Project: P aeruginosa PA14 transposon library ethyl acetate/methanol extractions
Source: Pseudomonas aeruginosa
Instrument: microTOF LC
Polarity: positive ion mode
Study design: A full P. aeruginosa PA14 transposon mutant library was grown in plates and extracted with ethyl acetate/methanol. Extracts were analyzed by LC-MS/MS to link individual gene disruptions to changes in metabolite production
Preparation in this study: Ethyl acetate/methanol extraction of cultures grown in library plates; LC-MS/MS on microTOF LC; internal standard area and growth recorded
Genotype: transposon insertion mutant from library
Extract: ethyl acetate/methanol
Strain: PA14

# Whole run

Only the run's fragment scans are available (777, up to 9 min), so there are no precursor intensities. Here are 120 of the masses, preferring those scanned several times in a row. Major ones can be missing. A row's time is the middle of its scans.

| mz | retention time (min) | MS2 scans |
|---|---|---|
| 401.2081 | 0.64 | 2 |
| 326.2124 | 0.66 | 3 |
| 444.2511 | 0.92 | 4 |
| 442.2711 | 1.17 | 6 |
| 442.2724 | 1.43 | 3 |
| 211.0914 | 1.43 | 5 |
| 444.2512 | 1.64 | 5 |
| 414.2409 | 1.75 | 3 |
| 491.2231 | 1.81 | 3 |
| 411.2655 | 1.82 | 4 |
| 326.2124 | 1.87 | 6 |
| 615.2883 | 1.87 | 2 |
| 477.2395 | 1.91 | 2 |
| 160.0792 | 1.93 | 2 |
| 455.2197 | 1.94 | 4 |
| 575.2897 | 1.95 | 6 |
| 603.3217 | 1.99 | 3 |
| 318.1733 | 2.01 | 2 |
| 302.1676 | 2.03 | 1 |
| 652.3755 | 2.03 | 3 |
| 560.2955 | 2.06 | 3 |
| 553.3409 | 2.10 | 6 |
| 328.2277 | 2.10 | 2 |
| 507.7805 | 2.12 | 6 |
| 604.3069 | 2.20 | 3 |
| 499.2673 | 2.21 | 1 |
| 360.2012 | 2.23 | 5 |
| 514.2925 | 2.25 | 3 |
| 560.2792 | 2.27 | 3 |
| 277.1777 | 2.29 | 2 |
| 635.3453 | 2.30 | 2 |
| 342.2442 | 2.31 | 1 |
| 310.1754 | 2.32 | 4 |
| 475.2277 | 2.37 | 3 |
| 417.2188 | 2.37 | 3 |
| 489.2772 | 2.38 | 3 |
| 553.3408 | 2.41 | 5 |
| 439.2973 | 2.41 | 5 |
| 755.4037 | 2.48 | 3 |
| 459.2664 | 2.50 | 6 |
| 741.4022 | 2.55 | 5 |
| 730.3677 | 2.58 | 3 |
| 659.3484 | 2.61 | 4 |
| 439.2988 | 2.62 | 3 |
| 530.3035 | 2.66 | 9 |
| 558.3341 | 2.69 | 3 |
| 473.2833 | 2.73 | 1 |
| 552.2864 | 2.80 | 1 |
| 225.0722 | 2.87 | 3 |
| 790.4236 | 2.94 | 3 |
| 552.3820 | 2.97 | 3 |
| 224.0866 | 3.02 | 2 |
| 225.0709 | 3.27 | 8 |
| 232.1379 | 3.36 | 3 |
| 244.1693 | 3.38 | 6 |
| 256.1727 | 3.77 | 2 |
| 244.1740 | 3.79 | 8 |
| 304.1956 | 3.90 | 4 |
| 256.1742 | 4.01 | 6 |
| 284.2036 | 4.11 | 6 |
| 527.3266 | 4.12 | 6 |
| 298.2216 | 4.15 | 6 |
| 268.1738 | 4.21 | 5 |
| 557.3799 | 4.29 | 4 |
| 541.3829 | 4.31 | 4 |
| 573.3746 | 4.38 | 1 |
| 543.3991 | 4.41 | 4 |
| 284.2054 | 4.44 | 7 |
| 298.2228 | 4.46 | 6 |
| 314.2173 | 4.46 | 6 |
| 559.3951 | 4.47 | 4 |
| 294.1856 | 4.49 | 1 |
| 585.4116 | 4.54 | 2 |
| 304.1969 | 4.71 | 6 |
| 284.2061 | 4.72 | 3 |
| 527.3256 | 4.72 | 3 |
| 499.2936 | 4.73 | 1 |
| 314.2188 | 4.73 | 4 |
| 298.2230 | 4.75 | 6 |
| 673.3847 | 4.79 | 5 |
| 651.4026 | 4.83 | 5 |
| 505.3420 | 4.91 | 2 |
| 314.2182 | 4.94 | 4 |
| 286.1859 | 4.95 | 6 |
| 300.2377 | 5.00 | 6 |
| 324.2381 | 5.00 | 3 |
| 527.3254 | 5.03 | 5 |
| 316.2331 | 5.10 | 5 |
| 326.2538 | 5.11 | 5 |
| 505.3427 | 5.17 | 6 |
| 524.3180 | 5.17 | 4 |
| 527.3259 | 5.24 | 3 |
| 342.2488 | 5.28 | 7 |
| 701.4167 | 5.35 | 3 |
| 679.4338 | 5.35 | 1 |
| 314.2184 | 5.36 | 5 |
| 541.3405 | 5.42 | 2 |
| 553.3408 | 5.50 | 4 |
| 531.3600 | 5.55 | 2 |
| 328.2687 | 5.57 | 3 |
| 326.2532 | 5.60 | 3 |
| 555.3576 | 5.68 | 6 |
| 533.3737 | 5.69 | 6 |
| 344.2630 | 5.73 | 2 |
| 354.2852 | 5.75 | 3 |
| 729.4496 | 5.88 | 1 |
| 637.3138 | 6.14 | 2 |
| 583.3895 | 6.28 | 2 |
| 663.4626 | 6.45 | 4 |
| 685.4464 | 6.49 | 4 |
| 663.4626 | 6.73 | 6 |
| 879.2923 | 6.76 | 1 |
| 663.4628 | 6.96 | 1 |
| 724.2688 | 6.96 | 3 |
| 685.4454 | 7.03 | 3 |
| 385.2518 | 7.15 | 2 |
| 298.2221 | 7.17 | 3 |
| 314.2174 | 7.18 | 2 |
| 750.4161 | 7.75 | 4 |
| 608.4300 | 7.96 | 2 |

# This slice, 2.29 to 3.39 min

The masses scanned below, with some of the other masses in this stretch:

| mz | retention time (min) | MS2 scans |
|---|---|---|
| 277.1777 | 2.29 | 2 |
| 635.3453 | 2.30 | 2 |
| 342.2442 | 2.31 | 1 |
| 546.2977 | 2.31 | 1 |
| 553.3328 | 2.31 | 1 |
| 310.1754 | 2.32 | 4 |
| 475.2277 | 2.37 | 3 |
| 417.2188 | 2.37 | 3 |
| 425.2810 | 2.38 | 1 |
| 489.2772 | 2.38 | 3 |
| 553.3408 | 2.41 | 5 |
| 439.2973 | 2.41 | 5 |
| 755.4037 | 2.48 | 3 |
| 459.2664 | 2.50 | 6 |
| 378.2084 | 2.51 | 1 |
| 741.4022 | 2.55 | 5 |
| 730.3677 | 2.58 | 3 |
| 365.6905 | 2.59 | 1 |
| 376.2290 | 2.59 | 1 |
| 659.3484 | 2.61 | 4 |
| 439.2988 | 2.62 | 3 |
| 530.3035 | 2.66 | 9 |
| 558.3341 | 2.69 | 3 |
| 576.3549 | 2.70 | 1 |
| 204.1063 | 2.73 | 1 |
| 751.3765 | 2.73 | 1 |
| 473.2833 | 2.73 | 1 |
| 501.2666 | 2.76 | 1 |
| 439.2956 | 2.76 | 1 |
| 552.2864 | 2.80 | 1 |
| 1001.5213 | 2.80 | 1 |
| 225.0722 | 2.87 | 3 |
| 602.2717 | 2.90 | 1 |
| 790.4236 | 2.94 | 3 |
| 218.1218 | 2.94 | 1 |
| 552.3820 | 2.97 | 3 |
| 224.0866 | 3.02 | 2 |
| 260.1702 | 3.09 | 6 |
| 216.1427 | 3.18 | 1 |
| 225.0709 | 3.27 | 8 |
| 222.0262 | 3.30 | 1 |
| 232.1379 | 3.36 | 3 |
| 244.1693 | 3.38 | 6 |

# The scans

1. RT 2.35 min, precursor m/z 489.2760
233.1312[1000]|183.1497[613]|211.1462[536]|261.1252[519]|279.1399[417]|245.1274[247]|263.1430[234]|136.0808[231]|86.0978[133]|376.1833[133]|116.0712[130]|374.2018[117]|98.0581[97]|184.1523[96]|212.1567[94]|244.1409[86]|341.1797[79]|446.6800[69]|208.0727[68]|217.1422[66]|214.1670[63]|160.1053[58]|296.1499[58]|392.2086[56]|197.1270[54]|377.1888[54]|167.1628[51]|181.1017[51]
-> Tentatively CC(C)CC(N)C(=O)N1CCCC1C(=O)NC(Cc1ccc(O)cc1)C(=O)N1CCCC1C(=O)O or a related isomer (C25H36N4O6, [M+H]+). Class: Polypeptides. This scan alone may not settle the call.
Possible structures for C25H36N4O6 [M+H]+ (probability):
- 0.27 CC(C)CC(N)C(=O)N1CCCC1C(=O)NC(Cc1ccc(O)cc1)C(=O)N1CCCC1C(=O)O
- 0.04 CCC(C)C(N)C(=O)N1CCCC1C(=O)NC(Cc1ccc(O)cc1)C(=O)N1CCCC1C(=O)O (in silico)
- 0.69 none of these

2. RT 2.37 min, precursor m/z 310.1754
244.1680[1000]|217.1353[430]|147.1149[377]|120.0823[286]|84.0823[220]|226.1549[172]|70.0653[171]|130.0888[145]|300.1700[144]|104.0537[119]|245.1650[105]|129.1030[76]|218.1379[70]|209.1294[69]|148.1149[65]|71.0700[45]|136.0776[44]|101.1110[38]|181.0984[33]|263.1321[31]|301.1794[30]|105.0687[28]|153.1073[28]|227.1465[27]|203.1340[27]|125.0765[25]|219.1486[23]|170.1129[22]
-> Tentative composition C15H24N3O4+. The call may need more than this one scan.
Possible structures for C15H23N3O4 [M+H]+ (probability):
- 0.47 Pro-Pro-Pro, O=C(O)C1CCCN1C(=O)C1CCCN1C(=O)C1CCCN1
- 0.53 none of these

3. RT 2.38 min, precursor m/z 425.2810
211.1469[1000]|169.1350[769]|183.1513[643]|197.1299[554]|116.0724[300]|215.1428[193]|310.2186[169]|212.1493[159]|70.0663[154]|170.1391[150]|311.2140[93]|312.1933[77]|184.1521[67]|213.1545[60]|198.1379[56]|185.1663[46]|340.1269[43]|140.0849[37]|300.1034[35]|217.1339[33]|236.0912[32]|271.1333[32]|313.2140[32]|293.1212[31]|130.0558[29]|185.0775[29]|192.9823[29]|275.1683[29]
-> C21H37N4O5+; most likely C21H36N4O5 as [M+H]+. No structure assigned. This scan alone may not settle the call.
Possible structures for C21H36N4O5 [M+H]+ (probability):
- 0.10 CC(C)CC(N)C(=O)N1CCCC1C(=O)NC(C(=O)N1CCCC1C(=O)O)C(C)C (in silico)
- 0.03 CCC(C)C(N)C(=O)N1CCCC1C(=O)NC(C(=O)N1CCCC1C(=O)O)C(C)C (in silico)
- 0.87 none of these

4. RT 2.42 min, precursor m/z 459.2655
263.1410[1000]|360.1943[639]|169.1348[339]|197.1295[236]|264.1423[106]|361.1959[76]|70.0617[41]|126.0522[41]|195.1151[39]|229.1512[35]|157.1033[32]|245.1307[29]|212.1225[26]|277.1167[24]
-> Tentative composition C24H35N4O5+. This scan alone may not settle the call.
Possible structures for C24H34N4O5 [M+H]+ (probability):
- 0.07 CC(C)C(N)C(=O)N1CCCC1C(=O)N1CCCC1C(=O)NC(Cc1ccccc1)C(=O)O (in silico)
- 0.04 CC(C)C(NC(=O)C1CCCN1)C(=O)N1CCCC1C(=O)NC(Cc1ccccc1)C(=O)O (in silico)
- 0.03 CC(C)C(N)C(=O)N1CCCC1C(=O)NC(Cc1ccccc1)C(=O)N1CCCC1C(=O)O (in silico)
- 0.86 none of these

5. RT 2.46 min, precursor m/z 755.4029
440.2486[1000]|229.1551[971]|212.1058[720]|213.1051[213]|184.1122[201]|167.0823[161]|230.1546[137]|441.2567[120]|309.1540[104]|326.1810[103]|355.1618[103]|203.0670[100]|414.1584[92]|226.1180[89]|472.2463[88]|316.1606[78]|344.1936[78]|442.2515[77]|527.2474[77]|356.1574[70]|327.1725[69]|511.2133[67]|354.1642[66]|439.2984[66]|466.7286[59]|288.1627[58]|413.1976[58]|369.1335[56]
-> Fragments: 229.1551 C11H21N2O3+, 212.1058 C14H14NO+, 184.1122 C13H14N+, 167.0823 C8H11N2O2+. C33H55N8O12+; most likely C33H54N8O12 as [M+H]+. No structure assigned.

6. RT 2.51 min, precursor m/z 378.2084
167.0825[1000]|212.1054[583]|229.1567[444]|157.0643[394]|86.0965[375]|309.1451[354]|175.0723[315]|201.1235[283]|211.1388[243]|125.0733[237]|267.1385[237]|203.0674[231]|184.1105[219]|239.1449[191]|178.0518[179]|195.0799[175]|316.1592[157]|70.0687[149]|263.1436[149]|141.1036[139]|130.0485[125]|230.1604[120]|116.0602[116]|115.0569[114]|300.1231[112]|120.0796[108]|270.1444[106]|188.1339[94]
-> Tentative composition C16H32N3O5S+. This ion alone may not settle the call.

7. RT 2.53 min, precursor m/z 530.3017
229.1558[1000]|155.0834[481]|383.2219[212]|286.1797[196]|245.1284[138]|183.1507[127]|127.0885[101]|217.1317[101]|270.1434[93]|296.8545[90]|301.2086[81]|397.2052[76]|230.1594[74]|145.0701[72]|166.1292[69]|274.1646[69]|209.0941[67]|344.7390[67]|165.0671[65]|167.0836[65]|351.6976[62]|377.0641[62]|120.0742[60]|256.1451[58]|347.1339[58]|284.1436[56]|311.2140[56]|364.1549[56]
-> Tentatively CCC(C)C(NC(=O)C1CCCN1C(=O)CNC(=O)C1CCCN1C(=O)C(N)Cc1ccccc1)C(=O)O or a related isomer (C27H39N5O6, [M+H]+). This scan alone may not settle the call.
Possible structures for C27H39N5O6 [M+H]+ (probability):
- 0.29 CCC(C)C(NC(=O)C1CCCN1C(=O)CNC(=O)C1CCCN1C(=O)C(N)Cc1ccccc1)C(=O)O
- 0.07 CC(C)CC(NC(=O)C1CCCN1C(=O)CNC(=O)C1CCCN1C(=O)C(N)Cc1ccccc1)C(=O)O (in silico)
- 0.03 CCC(C)C(NC(=O)C1CCCN1C(=O)C(Cc1ccccc1)NC(=O)C1CCCN1C(=O)CN)C(=O)O
- 0.61 none of these

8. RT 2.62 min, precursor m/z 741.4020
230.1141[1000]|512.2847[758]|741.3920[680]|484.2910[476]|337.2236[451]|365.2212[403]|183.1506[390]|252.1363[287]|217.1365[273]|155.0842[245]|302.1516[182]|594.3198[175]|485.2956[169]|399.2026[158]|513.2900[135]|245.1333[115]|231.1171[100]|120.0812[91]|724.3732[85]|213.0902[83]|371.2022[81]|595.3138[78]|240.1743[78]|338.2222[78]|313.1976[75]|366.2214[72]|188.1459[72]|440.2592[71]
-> Tentatively CCC(C)C(NC(=O)C1CCCN1C(=O)CNC(=O)C1CCCN1C(=O)C(N)Cc1ccccc1)C(=O)N1CCCC1C(=O)NC(CC(N)=O)C(=O)O or a related isomer (C36H52N8O9, [M+H]+).

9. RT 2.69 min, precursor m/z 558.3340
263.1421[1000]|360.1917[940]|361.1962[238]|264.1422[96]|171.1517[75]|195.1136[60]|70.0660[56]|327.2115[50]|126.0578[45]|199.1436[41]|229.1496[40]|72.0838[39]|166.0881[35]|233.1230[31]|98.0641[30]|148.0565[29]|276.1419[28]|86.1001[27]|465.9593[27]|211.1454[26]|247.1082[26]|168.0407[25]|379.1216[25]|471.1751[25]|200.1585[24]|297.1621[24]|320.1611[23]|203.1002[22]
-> Fragments: 264.1422 C11H22NO6+, 195.1136 C10H15N2O2+. [M+H]+ of C29H43N5O6; probably CC(C)C(N)C(=O)NC(C(=O)N1CCCC1C(=O)N1CCCC1C(=O)NC(Cc1ccccc1)C(=O)O)C(C)C or a near isomer. Class: Polypeptides.

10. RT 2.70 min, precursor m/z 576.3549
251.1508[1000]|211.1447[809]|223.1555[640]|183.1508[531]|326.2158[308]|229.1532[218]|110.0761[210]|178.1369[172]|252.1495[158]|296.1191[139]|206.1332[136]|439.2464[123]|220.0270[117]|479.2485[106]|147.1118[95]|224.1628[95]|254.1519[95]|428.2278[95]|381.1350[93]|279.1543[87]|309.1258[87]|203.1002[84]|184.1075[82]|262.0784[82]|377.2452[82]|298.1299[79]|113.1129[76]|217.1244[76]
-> C28H46N7O6+; most likely C28H45N7O6 as [M+H]+. No structure assigned. Class: Polypeptides. This scan alone may not settle the call.

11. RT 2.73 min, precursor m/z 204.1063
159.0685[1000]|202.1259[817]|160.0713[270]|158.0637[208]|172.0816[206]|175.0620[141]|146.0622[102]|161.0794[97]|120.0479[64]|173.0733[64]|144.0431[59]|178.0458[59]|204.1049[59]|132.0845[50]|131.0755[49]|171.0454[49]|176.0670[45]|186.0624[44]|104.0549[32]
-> Probably not a sample metabolite as such: calcium adduct ion, CaC9H19NNa+. This scan alone may not settle the call.

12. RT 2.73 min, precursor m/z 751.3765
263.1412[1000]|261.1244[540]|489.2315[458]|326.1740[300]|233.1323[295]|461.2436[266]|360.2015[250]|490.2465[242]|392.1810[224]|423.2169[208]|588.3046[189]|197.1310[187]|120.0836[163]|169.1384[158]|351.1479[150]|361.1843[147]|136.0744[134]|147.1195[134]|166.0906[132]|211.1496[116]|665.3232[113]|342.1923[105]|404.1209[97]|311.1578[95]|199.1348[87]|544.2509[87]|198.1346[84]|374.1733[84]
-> [M+H]+ of C38H50N6O10; probably CC(C)C(NC(=O)C1CCCN1C(=O)C(N)Cc1ccc(O)cc1)C(=O)NC(CCC(=O)O)C(=O)N1CCCC1C(=O)NC(Cc1ccccc1)C(=O)O or a near isomer.

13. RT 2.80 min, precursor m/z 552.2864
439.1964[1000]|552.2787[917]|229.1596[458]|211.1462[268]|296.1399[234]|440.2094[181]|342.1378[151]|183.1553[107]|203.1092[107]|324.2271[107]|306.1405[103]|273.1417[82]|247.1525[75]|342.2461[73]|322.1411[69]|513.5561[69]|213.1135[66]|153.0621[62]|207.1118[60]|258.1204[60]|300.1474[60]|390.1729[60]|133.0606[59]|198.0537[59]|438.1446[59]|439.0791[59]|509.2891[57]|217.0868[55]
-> Tentative composition C27H39N5NaO6+. This ion alone may not settle the call.

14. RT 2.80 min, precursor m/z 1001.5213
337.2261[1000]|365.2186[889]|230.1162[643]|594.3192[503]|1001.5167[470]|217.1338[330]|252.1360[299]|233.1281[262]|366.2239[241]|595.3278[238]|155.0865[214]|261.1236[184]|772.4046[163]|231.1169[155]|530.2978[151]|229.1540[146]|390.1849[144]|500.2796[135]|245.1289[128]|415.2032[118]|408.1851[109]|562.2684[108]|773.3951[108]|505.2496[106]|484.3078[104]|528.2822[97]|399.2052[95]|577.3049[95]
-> C50H69N10O12+; most likely C50H68N10O12 as [M+H]+. No structure assigned. Class: Carboxylic acids and derivatives. This scan alone may not settle the call.

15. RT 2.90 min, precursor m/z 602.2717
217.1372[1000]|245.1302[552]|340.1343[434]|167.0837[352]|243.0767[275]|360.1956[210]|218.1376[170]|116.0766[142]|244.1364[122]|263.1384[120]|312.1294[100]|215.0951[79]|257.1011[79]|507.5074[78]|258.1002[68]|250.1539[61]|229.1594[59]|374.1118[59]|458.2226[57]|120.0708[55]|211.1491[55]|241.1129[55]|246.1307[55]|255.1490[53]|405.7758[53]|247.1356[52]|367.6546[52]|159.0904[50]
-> Tentative composition C29H40N5O7S+. This scan alone may not settle the call.
Possible structures for C29H39N5O7S [M+H]+ (probability):
- 0.12 CSCCC(NC(=O)C1CCC(=O)N1)C(=O)N1CCCC1C(=O)NC(Cc1ccccc1)C(=O)N1CCCC1C(=O)O (in silico)
- 0.88 none of these

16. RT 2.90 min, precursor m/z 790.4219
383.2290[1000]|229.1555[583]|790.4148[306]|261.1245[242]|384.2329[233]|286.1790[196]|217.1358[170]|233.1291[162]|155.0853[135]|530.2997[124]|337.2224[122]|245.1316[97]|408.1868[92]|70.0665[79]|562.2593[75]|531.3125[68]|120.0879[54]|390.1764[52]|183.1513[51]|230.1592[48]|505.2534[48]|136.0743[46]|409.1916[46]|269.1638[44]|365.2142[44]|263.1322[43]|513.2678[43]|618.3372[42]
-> Fragments: 245.1316 C19H17+, 233.1291 C13H17N2O2+, 229.1555 C11H21N2O3+, 217.1358 C13H17N2O+, 155.0853 C12H11+, 70.0665 C4H8N+. [M+H]+ of C41H55N7O9; probably CCC(C)C(NC(=O)C1CCCN1C(=O)CNC(=O)C1CCCN1C(=O)C(Cc1ccccc1)NC(=O)C1CCCN1C(=O)C(N)Cc1ccc(O)cc1)C(=O)O or a near isomer.

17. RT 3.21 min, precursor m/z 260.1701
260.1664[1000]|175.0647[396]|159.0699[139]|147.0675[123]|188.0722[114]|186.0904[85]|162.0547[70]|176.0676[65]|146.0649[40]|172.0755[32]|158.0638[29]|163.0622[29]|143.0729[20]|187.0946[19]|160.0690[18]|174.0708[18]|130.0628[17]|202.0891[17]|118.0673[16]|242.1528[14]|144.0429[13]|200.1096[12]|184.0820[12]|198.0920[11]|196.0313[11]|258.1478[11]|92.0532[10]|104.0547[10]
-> Probably not a sample metabolite as such: calcium adduct ion, CaC15H26N+.

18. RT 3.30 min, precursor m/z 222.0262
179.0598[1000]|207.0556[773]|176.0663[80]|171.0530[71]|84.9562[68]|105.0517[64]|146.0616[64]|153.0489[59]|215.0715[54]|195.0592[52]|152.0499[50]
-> Probably not a sample metabolite as such: calcium adduct ion, CaC9H12NOS+.

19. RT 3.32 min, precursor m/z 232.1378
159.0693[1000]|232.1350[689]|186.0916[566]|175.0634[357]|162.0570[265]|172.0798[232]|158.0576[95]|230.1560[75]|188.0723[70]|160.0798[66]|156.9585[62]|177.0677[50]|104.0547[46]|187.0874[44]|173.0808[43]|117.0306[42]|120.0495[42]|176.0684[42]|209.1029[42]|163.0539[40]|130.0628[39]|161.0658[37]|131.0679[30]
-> Probably not a sample metabolite as such: calcium adduct ion, CaC13H22N+. This scan alone may not settle the call.

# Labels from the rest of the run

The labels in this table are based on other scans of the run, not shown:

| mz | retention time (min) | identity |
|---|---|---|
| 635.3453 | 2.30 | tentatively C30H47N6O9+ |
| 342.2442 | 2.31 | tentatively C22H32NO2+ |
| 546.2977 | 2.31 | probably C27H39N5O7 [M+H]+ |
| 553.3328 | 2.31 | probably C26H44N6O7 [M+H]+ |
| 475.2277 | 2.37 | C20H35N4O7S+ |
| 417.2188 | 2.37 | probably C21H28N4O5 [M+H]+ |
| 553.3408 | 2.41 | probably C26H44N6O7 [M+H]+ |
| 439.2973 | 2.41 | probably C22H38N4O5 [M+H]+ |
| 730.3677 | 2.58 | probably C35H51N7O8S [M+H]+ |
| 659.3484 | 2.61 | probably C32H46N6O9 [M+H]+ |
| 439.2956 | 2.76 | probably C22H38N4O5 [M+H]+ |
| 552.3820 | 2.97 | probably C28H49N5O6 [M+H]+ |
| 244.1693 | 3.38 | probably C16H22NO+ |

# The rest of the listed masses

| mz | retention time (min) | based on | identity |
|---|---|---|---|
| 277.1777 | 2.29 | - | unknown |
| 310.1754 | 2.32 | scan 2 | tentatively C15H24N3O4+ |
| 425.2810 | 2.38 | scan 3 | probably C21H36N4O5 [M+H]+ |
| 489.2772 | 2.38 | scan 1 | tentatively CC(C)CC(N)C(=O)N1CCCC1C(=O)NC(Cc1ccc(O)cc1)C(=O)N1CCCC1C(=O)O or an isomer, C25H36N4O6 [M+H]+ |
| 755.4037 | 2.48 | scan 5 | probably C33H54N8O12 [M+H]+ |
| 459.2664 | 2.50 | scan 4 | tentatively C24H35N4O5+ |
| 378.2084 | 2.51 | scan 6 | tentatively C16H32N3O5S+ |
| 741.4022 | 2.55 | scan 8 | tentatively CCC(C)C(NC(=O)C1CCCN1C(=O)CNC(=O)C1CCCN1C(=O)C(N)Cc1ccccc1)C(=O)N1CCCC1C(=O)NC(CC(N)=O)C(=O)O or an isomer, C36H52N8O9 [M+H]+ |
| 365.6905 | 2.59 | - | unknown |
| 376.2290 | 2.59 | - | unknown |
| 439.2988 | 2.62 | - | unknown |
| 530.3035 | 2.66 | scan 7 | tentatively CCC(C)C(NC(=O)C1CCCN1C(=O)CNC(=O)C1CCCN1C(=O)C(N)Cc1ccccc1)C(=O)O or an isomer, C27H39N5O6 [M+H]+ |
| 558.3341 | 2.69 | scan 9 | likely CC(C)C(N)C(=O)NC(C(=O)N1CCCC1C(=O)N1CCCC1C(=O)NC(Cc1ccccc1)C(=O)O)C(C)C or an isomer, C29H43N5O6 [M+H]+ |
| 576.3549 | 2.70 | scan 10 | probably C28H45N7O6 [M+H]+ |
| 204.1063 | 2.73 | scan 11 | probably a calcium adduct ion |
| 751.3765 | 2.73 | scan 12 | likely CC(C)C(NC(=O)C1CCCN1C(=O)C(N)Cc1ccc(O)cc1)C(=O)NC(CCC(=O)O)C(=O)N1CCCC1C(=O)NC(Cc1ccccc1)C(=O)O or an isomer, C38H50N6O10 [M+H]+ |
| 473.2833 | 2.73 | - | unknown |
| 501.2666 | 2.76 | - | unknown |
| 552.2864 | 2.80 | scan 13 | tentatively C27H39N5NaO6+ |
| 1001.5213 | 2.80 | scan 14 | probably C50H68N10O12 [M+H]+ |
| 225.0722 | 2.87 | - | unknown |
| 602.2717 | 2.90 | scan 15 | tentatively C29H40N5O7S+ |
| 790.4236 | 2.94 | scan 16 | likely CCC(C)C(NC(=O)C1CCCN1C(=O)CNC(=O)C1CCCN1C(=O)C(Cc1ccccc1)NC(=O)C1CCCN1C(=O)C(N)Cc1ccc(O)cc1)C(=O)O or an isomer, C41H55N7O9 [M+H]+ |
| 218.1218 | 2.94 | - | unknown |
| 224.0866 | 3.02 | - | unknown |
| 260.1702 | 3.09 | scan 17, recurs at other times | probably a calcium adduct ion (perhaps background, or a peak's tail) |
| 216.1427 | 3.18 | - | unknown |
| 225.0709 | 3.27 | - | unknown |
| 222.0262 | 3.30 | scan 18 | probably a calcium adduct ion |
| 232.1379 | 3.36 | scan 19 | probably a calcium adduct ion |